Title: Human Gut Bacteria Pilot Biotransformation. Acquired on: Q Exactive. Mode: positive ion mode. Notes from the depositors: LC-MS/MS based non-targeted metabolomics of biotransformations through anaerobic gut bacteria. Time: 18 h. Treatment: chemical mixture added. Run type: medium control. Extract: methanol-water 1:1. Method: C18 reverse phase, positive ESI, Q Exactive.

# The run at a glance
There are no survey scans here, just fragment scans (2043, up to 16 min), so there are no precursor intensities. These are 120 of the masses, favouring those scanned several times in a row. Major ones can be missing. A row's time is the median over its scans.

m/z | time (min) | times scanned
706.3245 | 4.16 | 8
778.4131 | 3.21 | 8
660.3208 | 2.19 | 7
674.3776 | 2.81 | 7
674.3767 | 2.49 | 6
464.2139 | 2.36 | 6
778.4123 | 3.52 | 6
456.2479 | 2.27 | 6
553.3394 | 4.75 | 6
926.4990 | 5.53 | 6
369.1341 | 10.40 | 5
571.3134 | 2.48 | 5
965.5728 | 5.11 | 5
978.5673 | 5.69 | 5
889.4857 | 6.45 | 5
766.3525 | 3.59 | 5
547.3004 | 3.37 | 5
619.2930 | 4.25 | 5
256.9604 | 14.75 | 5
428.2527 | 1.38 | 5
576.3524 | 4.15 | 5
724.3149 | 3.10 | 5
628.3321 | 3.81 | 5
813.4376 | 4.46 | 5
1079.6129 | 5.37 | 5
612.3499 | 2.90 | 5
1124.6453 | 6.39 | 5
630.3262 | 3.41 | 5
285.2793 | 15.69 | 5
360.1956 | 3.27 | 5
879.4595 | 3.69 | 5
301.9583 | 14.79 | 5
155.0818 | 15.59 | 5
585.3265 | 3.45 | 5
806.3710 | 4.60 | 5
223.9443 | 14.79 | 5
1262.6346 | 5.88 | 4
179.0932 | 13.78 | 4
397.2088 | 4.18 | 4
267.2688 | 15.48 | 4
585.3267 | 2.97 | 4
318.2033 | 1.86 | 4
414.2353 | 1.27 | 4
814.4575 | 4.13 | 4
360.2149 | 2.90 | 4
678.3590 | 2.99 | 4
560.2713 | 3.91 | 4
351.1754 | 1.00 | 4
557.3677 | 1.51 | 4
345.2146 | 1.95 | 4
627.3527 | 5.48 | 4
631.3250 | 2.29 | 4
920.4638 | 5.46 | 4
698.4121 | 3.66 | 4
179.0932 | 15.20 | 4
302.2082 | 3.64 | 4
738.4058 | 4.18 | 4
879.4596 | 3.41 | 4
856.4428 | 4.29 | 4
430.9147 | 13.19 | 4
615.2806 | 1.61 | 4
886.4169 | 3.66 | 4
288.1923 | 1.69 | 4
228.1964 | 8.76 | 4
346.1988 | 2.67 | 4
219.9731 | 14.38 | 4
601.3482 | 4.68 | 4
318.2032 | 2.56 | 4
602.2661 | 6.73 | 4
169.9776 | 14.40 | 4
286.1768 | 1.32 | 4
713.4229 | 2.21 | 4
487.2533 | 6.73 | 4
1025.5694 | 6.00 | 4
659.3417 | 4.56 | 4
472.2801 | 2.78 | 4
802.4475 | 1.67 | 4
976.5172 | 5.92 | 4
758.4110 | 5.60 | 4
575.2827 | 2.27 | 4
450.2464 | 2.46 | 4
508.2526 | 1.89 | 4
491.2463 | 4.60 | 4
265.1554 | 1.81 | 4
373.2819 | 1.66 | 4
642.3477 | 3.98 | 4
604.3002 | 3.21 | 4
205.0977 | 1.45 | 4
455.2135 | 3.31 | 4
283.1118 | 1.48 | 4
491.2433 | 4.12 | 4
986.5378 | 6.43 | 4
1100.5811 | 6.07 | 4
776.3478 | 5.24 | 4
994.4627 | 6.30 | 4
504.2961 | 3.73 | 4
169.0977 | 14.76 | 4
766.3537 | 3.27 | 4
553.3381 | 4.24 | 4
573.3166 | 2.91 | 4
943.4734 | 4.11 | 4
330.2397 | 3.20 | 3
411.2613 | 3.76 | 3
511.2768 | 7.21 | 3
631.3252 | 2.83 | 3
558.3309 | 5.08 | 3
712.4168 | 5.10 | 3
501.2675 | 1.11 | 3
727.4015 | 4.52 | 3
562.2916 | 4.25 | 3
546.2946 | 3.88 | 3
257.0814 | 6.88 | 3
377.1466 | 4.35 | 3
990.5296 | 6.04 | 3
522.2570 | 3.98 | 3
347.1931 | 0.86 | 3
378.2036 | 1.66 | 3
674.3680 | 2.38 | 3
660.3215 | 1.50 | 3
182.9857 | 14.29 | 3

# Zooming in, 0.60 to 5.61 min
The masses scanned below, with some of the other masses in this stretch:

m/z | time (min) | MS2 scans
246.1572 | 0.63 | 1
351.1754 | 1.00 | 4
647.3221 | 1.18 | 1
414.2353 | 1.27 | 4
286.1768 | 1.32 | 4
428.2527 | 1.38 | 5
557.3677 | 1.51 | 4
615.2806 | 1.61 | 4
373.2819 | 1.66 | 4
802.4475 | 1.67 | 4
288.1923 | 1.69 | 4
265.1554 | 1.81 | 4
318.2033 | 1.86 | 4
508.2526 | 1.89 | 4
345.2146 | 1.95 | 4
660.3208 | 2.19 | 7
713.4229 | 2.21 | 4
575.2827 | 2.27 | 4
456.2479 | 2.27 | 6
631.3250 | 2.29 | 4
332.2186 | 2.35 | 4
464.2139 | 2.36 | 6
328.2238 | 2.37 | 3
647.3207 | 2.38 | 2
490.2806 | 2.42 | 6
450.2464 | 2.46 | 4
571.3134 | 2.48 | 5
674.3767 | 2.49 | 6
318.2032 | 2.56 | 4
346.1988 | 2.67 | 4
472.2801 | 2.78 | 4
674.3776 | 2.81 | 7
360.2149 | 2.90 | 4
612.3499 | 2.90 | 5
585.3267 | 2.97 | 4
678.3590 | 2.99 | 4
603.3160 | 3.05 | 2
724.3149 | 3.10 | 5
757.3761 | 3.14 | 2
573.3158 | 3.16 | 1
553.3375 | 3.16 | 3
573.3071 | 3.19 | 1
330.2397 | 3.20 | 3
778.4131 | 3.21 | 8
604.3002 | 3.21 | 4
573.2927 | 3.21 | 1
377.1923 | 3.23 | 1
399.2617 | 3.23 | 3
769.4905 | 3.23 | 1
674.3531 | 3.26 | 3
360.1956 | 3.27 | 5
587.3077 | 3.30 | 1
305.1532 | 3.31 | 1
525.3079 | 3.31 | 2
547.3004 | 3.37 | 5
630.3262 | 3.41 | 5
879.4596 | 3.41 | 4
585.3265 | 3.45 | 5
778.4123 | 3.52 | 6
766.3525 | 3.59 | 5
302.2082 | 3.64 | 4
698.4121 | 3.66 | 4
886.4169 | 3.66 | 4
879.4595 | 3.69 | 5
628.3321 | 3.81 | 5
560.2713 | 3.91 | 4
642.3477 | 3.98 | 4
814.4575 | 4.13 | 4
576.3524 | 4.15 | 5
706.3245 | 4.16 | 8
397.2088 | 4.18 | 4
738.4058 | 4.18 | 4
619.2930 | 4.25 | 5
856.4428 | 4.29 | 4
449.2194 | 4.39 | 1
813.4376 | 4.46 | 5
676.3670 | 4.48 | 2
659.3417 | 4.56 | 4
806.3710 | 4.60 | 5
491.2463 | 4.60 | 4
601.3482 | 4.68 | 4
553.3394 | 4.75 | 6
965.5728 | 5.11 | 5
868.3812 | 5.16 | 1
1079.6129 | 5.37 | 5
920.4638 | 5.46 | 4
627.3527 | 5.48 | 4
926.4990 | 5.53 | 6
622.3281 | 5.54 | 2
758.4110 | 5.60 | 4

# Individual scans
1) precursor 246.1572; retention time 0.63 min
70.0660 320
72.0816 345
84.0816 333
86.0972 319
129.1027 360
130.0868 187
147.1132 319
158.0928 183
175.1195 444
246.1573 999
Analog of isoleucylarginine (CCC(C)C(N)C(=O)NC(CCCN=C(N)N)C(=O)O); mass difference -42.0470, -C3H6. That gives C9H19N5O3 ([M+H]+). The link is tentative.
Assigned peaks:
  246.1573 C9H20N5O3+ (precursor)
  175.1195 C6H15N4O2+ (C3H5NO lost)
  158.0928 C6H12N3O2+ (C3H8N2O lost)
  147.1132 C6H15N2O2+ (C3H5N3O lost)
  130.0868 C6H12NO2+ (C3H8N4O lost)
  129.1027 C6H13N2O+ (C3H7N3O2 lost)
  86.0972 C5H12N+ (C4H8N4O3 lost)
  84.0816 C5H10N+ (C4H10N4O3 lost)
  72.0816 C4H10N+ (C5H10N4O3 lost)
  70.0660 C4H8N+ (C5H12N4O3 lost)

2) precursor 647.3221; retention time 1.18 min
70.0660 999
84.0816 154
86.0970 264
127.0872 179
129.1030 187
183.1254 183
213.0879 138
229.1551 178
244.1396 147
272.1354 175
Best ion formula, uncertain: C26H47N8O9S+. This scan alone may not settle the call. Estimated probability 0.61.
Assigned peaks:
  229.1551 C11H21N2O3+
  183.1254 C8H15N4O+
  129.1030 C6H13N2O+
  127.0872 C6H11N2O+
  86.0970 C5H12N+
  84.0816 C5H10N+
  70.0660 C4H8N+

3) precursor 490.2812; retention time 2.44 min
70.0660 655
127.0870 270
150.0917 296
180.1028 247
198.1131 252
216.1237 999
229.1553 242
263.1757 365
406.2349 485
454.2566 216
Fragments with one fitting formula: 150.0917 C9H12NO+, 127.0870 C6H11N2O+.

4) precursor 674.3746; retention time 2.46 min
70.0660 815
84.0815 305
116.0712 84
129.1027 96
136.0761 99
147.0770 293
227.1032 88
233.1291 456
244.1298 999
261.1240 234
Fragments with one fitting formula: 147.0770 C5H11N2O3+, 136.0761 C8H10NO+, 129.1027 C6H13N2O+, 116.0712 C5H10NO2+, 84.0815 C5H10N+, 70.0660 C4H8N+.

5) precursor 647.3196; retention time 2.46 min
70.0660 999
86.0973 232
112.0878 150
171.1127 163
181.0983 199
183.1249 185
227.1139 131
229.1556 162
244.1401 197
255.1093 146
Best ion formula, uncertain: C26H47N8O9S+. This scan alone may not settle the call. Estimated probability 0.87.
Assigned peaks:
  229.1556 C11H21N2O3+
  183.1249 C8H15N4O+
  171.1127 C8H15N2O2+
  112.0878 C5H10N3+
  86.0973 C5H12N+
  70.0660 C4H8N+

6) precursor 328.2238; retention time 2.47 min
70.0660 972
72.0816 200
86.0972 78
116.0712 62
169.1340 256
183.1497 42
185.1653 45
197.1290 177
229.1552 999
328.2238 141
[M+H]+ of C16H29N3O4; a weak lead is Diprotin B, CC(C)CC(NC(=O)C1CCCN1C(=O)C(N)C(C)C)C(=O)O or something close to it. Estimated probability 0.52. Class: Carboxylic acids and derivatives.
Ranked candidates for C16H29N3O4 [M+H]+:
  Diprotin B, CC(C)CC(NC(=O)C1CCCN1C(=O)C(N)C(C)C)C(=O)O (0.30)
  CCC(C)C(NC(=O)C1CCCN1C(=O)C(N)C(C)C)C(=O)O (0.11)
  other (0.59)
Assigned peaks:
  328.2238 C16H30N3O4+ (precursor)
  229.1552 C11H21N2O3+ (C5H9NO lost)
  197.1290 C10H17N2O2+ (C6H13NO2 lost)
  185.1653 C10H21N2O+ (C6H9NO3 lost)
  183.1497 C10H19N2O+ (C6H11NO3 lost)
  169.1340 C9H17N2O+ (C7H13NO3 lost)
  116.0712 C5H10NO2+
  86.0972 C5H12N+
  72.0816 C4H10N+
  70.0660 C4H8N+

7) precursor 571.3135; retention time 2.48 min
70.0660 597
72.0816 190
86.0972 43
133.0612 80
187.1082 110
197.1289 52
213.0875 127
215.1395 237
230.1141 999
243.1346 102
Fragments with one fitting formula: 72.0816 C4H10N+, 70.0660 C4H8N+. Candidate ion formulas, none certain: C30H43N4O7+ 0.11.

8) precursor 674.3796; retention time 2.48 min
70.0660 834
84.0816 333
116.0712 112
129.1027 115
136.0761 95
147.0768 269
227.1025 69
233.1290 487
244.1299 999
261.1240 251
Fragments with one fitting formula: 147.0768 C5H11N2O3+, 136.0761 C8H10NO+, 129.1027 C6H13N2O+, 116.0712 C5H10NO2+, 84.0816 C5H10N+, 70.0660 C4H8N+.

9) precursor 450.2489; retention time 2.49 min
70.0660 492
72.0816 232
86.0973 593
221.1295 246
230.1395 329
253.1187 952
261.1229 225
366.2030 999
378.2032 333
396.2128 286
Likely magnesium adduct ion: MgC18H39N4O5Cl+. Estimated probability 0.74.

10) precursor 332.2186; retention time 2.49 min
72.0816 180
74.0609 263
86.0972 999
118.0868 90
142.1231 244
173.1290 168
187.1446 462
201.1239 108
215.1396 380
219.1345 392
[M+H]+ of C15H29N3O5; a weak lead is Ile-Thr-Val, CCC(C)C(N)C(=O)NC(C(=O)NC(C(=O)O)C(C)C)C(C)O or something close to it. Estimated probability 0.52.
Ranked candidates for C15H29N3O5 [M+H]+:
  Ile-Thr-Val, CCC(C)C(N)C(=O)NC(C(=O)NC(C(=O)O)C(C)C)C(C)O (0.41)
  Leu-Thr-Val, CC(C)CC(N)C(=O)NC(C(=O)NC(C(=O)O)C(C)C)C(C)O (0.07)
  other (0.52)
Assigned peaks:
  219.1345 C9H19N2O4+ (C6H11NO lost)
  215.1396 C10H19N2O3+ (C5H11NO2 lost)
  201.1239 C9H17N2O3+ (C6H13NO2 lost)
  187.1446 C9H19N2O2+ (C6H11NO3 lost)
  173.1290 C8H17N2O2+ (C7H13NO3 lost)
  142.1231 C8H16NO+ (C7H14N2O4 lost)
  118.0868 C5H12NO2+
  86.0972 C5H12N+
  74.0609 C3H8NO+
  72.0816 C4H10N+

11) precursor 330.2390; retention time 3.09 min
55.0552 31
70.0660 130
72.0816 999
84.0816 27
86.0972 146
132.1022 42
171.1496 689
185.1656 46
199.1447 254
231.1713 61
C16H32N3O4+; most likely C16H31N3O4 as [M+H]+. No structure assigned. Estimated probability 0.99.
Ranked candidates for C16H31N3O4 [M+H]+:
  Val-Val-Leu, CC(C)CC(NC(=O)C(NC(=O)C(N)C(C)C)C(C)C)C(=O)O (0.29)
  Val-Val-Ile, CCC(C)C(NC(=O)C(NC(=O)C(N)C(C)C)C(C)C)C(=O)O (0.18)
  other (0.53)
Assigned peaks:
  231.1713 C11H23N2O3+ (C5H9NO lost)
  199.1447 C10H19N2O2+ (C6H13NO2 lost)
  185.1656 C10H21N2O+ (C6H11NO3 lost)
  171.1496 C9H19N2O+ (C7H13NO3 lost)
  132.1022 C6H14NO2+ (C10H18N2O2 lost)
  86.0972 C5H12N+
  72.0816 C4H10N+
  70.0660 C4H8N+

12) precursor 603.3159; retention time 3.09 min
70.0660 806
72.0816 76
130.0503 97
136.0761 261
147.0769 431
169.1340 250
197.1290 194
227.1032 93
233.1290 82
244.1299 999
[M+H]+ of C29H42N6O8; probably CC(C)C(N)C(=O)N1CCCC1C(=O)NC(Cc1ccc(O)cc1)C(=O)N1CCCC1C(=O)NC(CCC(N)=O)C(=O)O or a near isomer. Estimated probability 0.79.
Assigned peaks:
  244.1299 C10H18N3O4+
  233.1290 C13H17N2O2+
  227.1032 C10H15N2O4+
  197.1290 C10H17N2O2+
  169.1340 C9H17N2O+
  147.0769 C5H11N2O3+
  136.0761 C8H10NO+
  130.0503 C5H8NO3+
  72.0816 C4H10N+
  70.0660 C4H8N+

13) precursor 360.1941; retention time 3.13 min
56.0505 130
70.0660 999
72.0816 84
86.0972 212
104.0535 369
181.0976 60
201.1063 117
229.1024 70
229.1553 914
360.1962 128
C16H30N3O4S+; most likely C16H29N3O4S as [M+H]+. No structure assigned. Estimated probability 0.90. Class: Carboxylic acids and derivatives.
Ranked candidates for C16H29N3O4S [M+H]+:
  Met-Pro-Leu, CSCCC(N)C(=O)N1CCCC1C(=O)NC(CC(C)C)C(=O)O (0.20)
  Met-Pro-Ile, CCC(C)C(NC(=O)C1CCCN1C(=O)C(N)CCSC)C(=O)O (0.17)
  other (0.63)
Assigned peaks:
  360.1962 C16H30N3O4S+ (precursor)
  229.1553 C11H21N2O3+ (C5H9NOS lost)
  201.1063 C9H17N2OS+ (C7H13NO3 lost)
  181.0976 C9H13N2O2+ (C7H17NO2S lost)
  104.0535 C4H10NS+
  86.0972 C5H12N+
  72.0816 C4H10N+
  70.0660 C4H8N+
  56.0505 C3H6N+

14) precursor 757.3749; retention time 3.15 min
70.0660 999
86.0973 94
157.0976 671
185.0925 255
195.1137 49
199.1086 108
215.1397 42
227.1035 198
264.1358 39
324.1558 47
C32H53N8O13+; most likely C32H52N8O13 as [M+H]+. No structure assigned. Estimated probability 0.76.
Assigned peaks:
  324.1558 C15H22N3O5+
  227.1035 C10H15N2O4+
  215.1397 C10H19N2O3+
  199.1086 C9H15N2O3+
  195.1137 C10H15N2O2+
  185.0925 C8H13N2O3+
  157.0976 C7H13N2O2+
  86.0973 C5H12N+
  70.0660 C4H8N+

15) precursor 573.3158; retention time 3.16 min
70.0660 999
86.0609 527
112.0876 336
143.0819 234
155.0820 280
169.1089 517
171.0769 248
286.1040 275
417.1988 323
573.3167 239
[M+H]+ of C27H40N8O6; a weak lead is NC(N)=NCCCC(N)C(=O)NCC(=O)N1CCCC1C(=O)NC(Cc1ccccc1)C(=O)N1CCCC1C(=O)O or something close to it. Estimated probability 0.52.
Ranked candidates for C27H40N8O6 [M+H]+:
  NC(N)=NCCCC(N)C(=O)NCC(=O)N1CCCC1C(=O)NC(Cc1ccccc1)C(=O)N1CCCC1C(=O)O (0.42)
  other (0.58)
Assigned peaks:
  573.3167 C27H41N8O6+ (precursor)
  286.1040 C11H16N3O6+
  171.0769 C7H11N2O3+
  169.1089 C7H13N4O+
  155.0820 C7H11N2O2+
  143.0819 C6H11N2O2+
  112.0876 C5H10N3+
  86.0609 C4H8NO+
  70.0660 C4H8N+

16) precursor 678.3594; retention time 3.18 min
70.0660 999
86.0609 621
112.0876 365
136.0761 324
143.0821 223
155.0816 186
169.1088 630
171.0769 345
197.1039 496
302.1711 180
Best ion formula, uncertain: C30H48N9O9+. Estimated probability 0.69.
Ranked candidates for C30H47N9O9 [M+H]+:
  CC(C)CC(NC(=O)CNC(=O)C1CC(O)CN1C(=O)C(Cc1ccc(O)cc1)NC(=O)CNC(=O)C(N)CCCNC(=N)N)C(=O)O (in silico) (0.11)
  other (0.89)
Assigned peaks:
  197.1039 C8H13N4O2+
  171.0769 C7H11N2O3+
  169.1088 C7H13N4O+
  155.0816 C7H11N2O2+
  143.0821 C6H11N2O2+
  136.0761 C8H10NO+
  112.0876 C5H10N3+
  86.0609 C4H8NO+
  70.0660 C4H8N+

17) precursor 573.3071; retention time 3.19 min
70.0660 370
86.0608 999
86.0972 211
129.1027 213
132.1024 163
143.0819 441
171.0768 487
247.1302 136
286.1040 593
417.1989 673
Best ion formula, uncertain: C28H41N6O7+. The call may need more than this one scan. Estimated probability 0.55.
Assigned peaks:
  286.1040 C11H16N3O6+
  171.0768 C7H11N2O3+
  143.0819 C6H11N2O2+
  132.1024 C6H14NO2+
  129.1027 C6H13N2O+
  86.0972 C5H12N+
  86.0608 C4H8NO+
  70.0660 C4H8N+

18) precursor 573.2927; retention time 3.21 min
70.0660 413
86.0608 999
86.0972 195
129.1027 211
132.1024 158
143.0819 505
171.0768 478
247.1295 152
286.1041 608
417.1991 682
Fragments with one fitting formula: 171.0768 C7H11N2O3+, 143.0819 C6H11N2O2+, 132.1024 C6H14NO2+, 129.1027 C6H13N2O+, 86.0972 C5H12N+, 86.0608 C4H8NO+, 70.0660 C4H8N+.

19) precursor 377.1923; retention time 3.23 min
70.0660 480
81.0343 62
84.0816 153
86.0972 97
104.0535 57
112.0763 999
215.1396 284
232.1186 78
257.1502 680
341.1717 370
Mass differences fit 2 H2O to 341.1717, C6H10O5 to 215.1396. Candidate ion formulas, none certain: C16H29N2O8+ 0.89. Top candidate: [M+H]+ of C16H28N2O8. If C16H29N2O8+: peaks explained: 341.1717 C16H25N2O6+, 257.1502 C12H21N2O4+, 232.1186 C10H18NO5+, 215.1396 C10H19N2O3+, 112.0763 C6H10NO+, 86.0972 C5H12N+, 84.0816 C5H10N+, 81.0343 C5H5O+, 70.0660 C4H8N+.

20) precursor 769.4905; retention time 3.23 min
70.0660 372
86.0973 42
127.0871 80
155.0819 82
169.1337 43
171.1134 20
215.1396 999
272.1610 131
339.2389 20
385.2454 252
Fragments with one fitting formula: 155.0819 C7H11N2O2+, 127.0871 C6H11N2O+, 70.0660 C4H8N+.

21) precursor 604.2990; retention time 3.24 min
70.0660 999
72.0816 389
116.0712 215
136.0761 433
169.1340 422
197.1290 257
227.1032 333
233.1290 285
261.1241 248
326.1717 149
[M+H]+ of C29H41N5O9; probably beta-casochemotide-1, CC(C)C(NC(=O)C1CCCN1C(=O)C(N)Cc1ccc(O)cc1)C(=O)NC(CCC(=O)O)C(=O)N1CCCC1C(=O)O or a near isomer. Estimated probability 0.77.
Assigned peaks:
  326.1717 C15H24N3O5+
  261.1241 C14H17N2O3+
  233.1290 C13H17N2O2+
  227.1032 C10H15N2O4+
  197.1290 C10H17N2O2+
  169.1340 C9H17N2O+
  136.0761 C8H10NO+
  116.0712 C5H10NO2+
  72.0816 C4H10N+
  70.0660 C4H8N+

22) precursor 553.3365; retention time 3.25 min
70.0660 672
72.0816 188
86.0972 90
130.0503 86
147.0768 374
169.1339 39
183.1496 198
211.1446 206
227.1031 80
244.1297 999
[M+H]+ of C26H44N6O7; a weak lead is CC(C)CC(N)C(=O)N1CCCC1C(=O)NC(C(=O)N1CCCC1C(=O)NC(CCC(N)=O)C(=O)O)C(C)C or something close to it. Estimated probability 0.55.
Assigned peaks:
  244.1297 C10H18N3O4+
  227.1031 C10H15N2O4+
  211.1446 C11H19N2O2+
  183.1496 C10H19N2O+
  147.0768 C5H11N2O3+
  130.0503 C5H8NO3+
  86.0972 C5H12N+
  72.0816 C4H10N+
  70.0660 C4H8N+

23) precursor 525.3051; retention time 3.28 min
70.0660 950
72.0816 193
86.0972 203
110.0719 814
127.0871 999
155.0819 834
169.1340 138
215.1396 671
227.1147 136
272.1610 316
Best ion formula, uncertain: C24H41N6O7+. Estimated probability 0.72.
Assigned peaks:
  272.1610 C12H22N3O4+
  227.1147 C9H15N4O3+
  215.1396 C10H19N2O3+
  169.1340 C9H17N2O+
  155.0819 C7H11N2O2+
  127.0871 C6H11N2O+
  110.0719 C5H8N3+
  86.0972 C5H12N+
  72.0816 C4H10N+
  70.0660 C4H8N+

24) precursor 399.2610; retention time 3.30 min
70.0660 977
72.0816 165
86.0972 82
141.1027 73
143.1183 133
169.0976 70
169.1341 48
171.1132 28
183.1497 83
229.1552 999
[M+H]+ of C19H34N4O5; a weak lead is CCC(C)C(NC(=O)C1CCCN1C(=O)C(NC(=O)C(C)N)C(C)C)C(=O)O or something close to it. Estimated probability 0.52.
Ranked candidates for C19H34N4O5 [M+H]+:
  CCC(C)C(NC(=O)C1CCCN1C(=O)C(NC(=O)C(C)N)C(C)C)C(=O)O (0.36)
  CC(C)CC(NC(=O)C1CCCN1C(=O)C(NC(=O)C(C)N)C(C)C)C(=O)O (in silico) (0.03)
  other (0.61)
Assigned peaks:
  229.1552 C11H21N2O3+ (C8H14N2O2 lost)
  183.1497 C10H19N2O+
  169.1341 C9H17N2O+
  169.0976 C8H13N2O2+
  143.1183 C7H15N2O+
  141.1027 C7H13N2O+
  86.0972 C5H12N+
  72.0816 C4H10N+
  70.0660 C4H8N+

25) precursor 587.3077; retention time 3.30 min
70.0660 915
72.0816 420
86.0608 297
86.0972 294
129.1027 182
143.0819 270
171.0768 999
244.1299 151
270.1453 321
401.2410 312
Best ion formula, uncertain: C25H43N6O10+. Estimated probability 0.53.
Assigned peaks:
  270.1453 C12H20N3O4+
  244.1299 C10H18N3O4+
  171.0768 C7H11N2O3+
  143.0819 C6H11N2O2+
  129.1027 C6H13N2O+
  86.0972 C5H12N+
  86.0608 C4H8NO+
  72.0816 C4H10N+
  70.0660 C4H8N+

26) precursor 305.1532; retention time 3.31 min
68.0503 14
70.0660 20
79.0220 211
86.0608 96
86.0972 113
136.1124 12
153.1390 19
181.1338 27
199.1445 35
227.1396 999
Candidate ion formulas, none certain: C13H25N2O4S+ 0.71. Top candidate: [M+H]+ of C13H24N2O4S. If C13H25N2O4S+: fragments: 227.1396 C11H19N2O3+, 86.0972 C5H12N+, 86.0608 C4H8NO+, 79.0220 C2H7OS+.

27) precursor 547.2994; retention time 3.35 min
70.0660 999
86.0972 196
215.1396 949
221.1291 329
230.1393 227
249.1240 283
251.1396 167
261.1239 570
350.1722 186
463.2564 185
Fragments with one fitting formula: 86.0972 C5H12N+, 70.0660 C4H8N+.

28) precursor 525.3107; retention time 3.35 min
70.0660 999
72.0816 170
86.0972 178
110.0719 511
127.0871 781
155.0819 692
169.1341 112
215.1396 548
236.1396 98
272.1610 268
Fragments with one fitting formula: 169.1341 C9H17N2O+, 155.0819 C7H11N2O2+, 127.0871 C6H11N2O+, 110.0719 C5H8N3+, 86.0972 C5H12N+, 72.0816 C4H10N+, 70.0660 C4H8N+. Candidate ion formulas, none certain: C26H45N4O5S+ 0.10.

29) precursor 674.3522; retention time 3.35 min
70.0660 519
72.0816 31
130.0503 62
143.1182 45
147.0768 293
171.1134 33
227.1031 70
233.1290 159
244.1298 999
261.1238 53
[M+H]+ of C32H47N7O9; a weak lead is CC(N)C(=O)NC(C(=O)N1CCCC1C(=O)NC(Cc1ccc(O)cc1)C(=O)N1CCCC1C(=O)NC(CCC(N)=O)C(=O)O)C(C)C or something close to it. Estimated probability 0.56.
Assigned peaks:
  261.1238 C14H17N2O3+
  244.1298 C10H18N3O4+
  233.1290 C13H17N2O2+
  227.1031 C10H15N2O4+
  147.0768 C5H11N2O3+
  143.1182 C7H15N2O+
  130.0503 C5H8NO3+
  70.0660 C4H8N+

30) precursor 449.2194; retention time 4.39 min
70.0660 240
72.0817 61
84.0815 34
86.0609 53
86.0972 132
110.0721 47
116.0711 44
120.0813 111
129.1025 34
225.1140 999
Possibly a dimer of the ion at 225.1140. Fragments with one fitting formula: 120.0813 C8H10N+, 86.0972 C5H12N+, 86.0609 C4H8NO+, 70.0660 C4H8N+. Candidate ion formulas, none certain: C25H29N4O4+ 0.39.

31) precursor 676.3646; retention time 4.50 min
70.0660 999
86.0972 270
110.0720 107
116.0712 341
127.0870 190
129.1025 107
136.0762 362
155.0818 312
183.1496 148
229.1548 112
C32H50N7O9+; most likely C32H49N7O9 as [M+H]+. No structure assigned. Estimated probability 0.87.
Assigned peaks:
  229.1548 C11H21N2O3+
  183.1496 C10H19N2O+
  155.0818 C7H11N2O2+
  136.0762 C8H10NO+
  129.1025 C6H13N2O+
  127.0870 C6H11N2O+
  116.0712 C5H10NO2+
  110.0720 C5H8N3+
  86.0972 C5H12N+
  70.0660 C4H8N+

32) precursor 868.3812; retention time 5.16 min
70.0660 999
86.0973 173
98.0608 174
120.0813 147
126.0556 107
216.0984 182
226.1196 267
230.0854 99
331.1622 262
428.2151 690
Fragments with one fitting formula: 126.0556 C6H8NO2+, 120.0813 C8H10N+, 98.0608 C5H8NO+, 86.0973 C5H12N+, 70.0660 C4H8N+.

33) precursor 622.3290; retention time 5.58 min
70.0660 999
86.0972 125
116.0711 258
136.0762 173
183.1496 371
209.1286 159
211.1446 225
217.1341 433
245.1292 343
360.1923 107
Fragments with one fitting formula: 136.0762 C8H10NO+, 116.0711 C5H10NO2+, 86.0972 C5H12N+, 70.0660 C4H8N+. Candidate ion formulas, none certain: C38H44N3O5+ 0.20.

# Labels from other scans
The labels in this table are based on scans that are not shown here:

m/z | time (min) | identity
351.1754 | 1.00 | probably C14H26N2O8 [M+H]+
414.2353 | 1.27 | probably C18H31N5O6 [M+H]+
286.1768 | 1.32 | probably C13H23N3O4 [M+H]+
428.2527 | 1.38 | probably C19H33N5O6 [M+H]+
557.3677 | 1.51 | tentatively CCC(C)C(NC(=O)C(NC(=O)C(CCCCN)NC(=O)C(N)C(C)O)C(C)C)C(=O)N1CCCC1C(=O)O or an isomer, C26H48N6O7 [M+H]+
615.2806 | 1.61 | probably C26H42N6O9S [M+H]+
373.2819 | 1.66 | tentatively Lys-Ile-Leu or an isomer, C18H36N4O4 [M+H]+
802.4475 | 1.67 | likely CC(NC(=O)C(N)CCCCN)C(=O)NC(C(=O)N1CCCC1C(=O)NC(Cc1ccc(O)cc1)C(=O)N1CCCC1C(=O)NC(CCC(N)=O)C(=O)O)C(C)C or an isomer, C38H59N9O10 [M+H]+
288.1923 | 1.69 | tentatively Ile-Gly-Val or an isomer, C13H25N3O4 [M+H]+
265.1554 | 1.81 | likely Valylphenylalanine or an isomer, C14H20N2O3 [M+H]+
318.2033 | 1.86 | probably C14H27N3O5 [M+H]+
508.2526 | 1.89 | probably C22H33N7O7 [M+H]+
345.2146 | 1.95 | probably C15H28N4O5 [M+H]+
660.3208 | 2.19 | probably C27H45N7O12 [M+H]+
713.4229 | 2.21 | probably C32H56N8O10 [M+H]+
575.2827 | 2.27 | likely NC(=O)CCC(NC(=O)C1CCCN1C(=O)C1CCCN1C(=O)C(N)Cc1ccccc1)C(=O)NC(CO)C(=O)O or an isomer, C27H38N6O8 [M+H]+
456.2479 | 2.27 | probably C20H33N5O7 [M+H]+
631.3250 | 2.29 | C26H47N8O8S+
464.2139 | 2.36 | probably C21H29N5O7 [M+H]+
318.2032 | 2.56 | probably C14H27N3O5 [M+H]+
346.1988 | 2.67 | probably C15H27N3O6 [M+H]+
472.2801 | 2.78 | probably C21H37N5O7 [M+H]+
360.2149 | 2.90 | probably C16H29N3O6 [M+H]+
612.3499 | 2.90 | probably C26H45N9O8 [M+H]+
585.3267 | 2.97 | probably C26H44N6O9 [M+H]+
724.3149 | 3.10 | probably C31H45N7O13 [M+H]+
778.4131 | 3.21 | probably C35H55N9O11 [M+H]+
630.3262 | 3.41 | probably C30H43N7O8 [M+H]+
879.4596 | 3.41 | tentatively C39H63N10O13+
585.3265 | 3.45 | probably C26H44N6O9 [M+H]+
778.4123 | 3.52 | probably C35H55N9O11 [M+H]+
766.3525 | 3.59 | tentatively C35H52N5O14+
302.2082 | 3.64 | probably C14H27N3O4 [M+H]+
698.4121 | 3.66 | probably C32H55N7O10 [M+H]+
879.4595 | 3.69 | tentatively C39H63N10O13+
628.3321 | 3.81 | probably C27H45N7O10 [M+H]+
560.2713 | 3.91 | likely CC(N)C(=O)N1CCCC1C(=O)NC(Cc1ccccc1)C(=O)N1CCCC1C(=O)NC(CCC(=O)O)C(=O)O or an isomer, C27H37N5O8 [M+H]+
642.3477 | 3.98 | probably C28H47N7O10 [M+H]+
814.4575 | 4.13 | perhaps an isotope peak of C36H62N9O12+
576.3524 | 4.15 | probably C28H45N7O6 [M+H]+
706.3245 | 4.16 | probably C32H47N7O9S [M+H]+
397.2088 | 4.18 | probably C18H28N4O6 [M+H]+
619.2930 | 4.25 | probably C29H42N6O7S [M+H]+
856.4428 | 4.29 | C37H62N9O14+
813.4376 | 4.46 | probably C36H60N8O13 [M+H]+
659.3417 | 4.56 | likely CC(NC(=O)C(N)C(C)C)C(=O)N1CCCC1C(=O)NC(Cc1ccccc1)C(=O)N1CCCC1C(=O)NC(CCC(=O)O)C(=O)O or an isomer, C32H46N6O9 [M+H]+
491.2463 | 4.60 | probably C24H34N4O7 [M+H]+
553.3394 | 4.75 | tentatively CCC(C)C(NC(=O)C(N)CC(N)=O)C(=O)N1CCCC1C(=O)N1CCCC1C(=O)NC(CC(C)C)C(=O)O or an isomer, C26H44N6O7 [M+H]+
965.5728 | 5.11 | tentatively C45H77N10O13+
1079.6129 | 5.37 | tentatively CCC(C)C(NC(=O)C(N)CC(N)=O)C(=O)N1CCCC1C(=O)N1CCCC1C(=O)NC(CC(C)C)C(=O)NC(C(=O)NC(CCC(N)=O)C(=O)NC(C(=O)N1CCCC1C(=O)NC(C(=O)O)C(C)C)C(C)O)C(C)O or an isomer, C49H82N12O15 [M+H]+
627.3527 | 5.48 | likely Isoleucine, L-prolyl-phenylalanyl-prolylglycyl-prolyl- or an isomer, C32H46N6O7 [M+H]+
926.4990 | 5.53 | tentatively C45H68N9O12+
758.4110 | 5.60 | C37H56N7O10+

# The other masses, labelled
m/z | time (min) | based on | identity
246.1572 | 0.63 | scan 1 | probably C9H19N5O3 [M+H]+
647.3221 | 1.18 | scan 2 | tentatively C26H47N8O9S+
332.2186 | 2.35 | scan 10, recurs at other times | tentatively Ile-Thr-Val or an isomer, C15H29N3O5 [M+H]+ (perhaps background, or a peak's tail)
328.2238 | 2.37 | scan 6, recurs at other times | tentatively Diprotin B or an isomer, C16H29N3O4 [M+H]+ (perhaps background, or a peak's tail)
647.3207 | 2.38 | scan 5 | tentatively C26H47N8O9S+
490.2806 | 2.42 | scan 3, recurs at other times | unlabelled (perhaps background, or a peak's tail)
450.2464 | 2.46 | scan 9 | probably a magnesium adduct ion
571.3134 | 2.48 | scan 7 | unlabelled
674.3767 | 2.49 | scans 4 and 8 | unlabelled
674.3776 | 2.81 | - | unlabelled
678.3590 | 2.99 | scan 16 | tentatively C30H48N9O9+
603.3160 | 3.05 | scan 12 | likely CC(C)C(N)C(=O)N1CCCC1C(=O)NC(Cc1ccc(O)cc1)C(=O)N1CCCC1C(=O)NC(CCC(N)=O)C(=O)O or an isomer, C29H42N6O8 [M+H]+
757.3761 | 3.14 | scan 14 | probably C32H52N8O13 [M+H]+
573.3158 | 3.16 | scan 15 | tentatively NC(N)=NCCCC(N)C(=O)NCC(=O)N1CCCC1C(=O)NC(Cc1ccccc1)C(=O)N1CCCC1C(=O)O or an isomer, C27H40N8O6 [M+H]+
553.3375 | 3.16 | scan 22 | tentatively CC(C)CC(N)C(=O)N1CCCC1C(=O)NC(C(=O)N1CCCC1C(=O)NC(CCC(N)=O)C(=O)O)C(C)C or an isomer, C26H44N6O7 [M+H]+
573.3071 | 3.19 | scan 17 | tentatively C28H41N6O7+
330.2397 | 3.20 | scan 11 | probably C16H31N3O4 [M+H]+
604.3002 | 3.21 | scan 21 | likely beta-casochemotide-1 or an isomer, C29H41N5O9 [M+H]+
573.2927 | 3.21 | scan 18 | unlabelled
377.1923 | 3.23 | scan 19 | unlabelled
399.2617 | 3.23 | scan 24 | tentatively CCC(C)C(NC(=O)C1CCCN1C(=O)C(NC(=O)C(C)N)C(C)C)C(=O)O or an isomer, C19H34N4O5 [M+H]+
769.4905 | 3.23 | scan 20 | unlabelled
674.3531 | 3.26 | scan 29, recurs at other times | tentatively CC(N)C(=O)NC(C(=O)N1CCCC1C(=O)NC(Cc1ccc(O)cc1)C(=O)N1CCCC1C(=O)NC(CCC(N)=O)C(=O)O)C(C)C or an isomer, C32H47N7O9 [M+H]+ (perhaps background, or a peak's tail)
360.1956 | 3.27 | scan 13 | probably C16H29N3O4S [M+H]+
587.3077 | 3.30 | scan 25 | tentatively C25H43N6O10+
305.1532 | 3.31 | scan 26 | unlabelled
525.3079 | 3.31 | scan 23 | tentatively C24H41N6O7+
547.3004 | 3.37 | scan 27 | unlabelled
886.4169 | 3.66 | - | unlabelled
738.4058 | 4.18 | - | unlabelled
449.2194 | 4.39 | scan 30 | unlabelled
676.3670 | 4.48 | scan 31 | probably C32H49N7O9 [M+H]+
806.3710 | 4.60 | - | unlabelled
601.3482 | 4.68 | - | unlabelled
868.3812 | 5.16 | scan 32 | unlabelled
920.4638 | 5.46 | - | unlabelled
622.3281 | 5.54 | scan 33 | unlabelled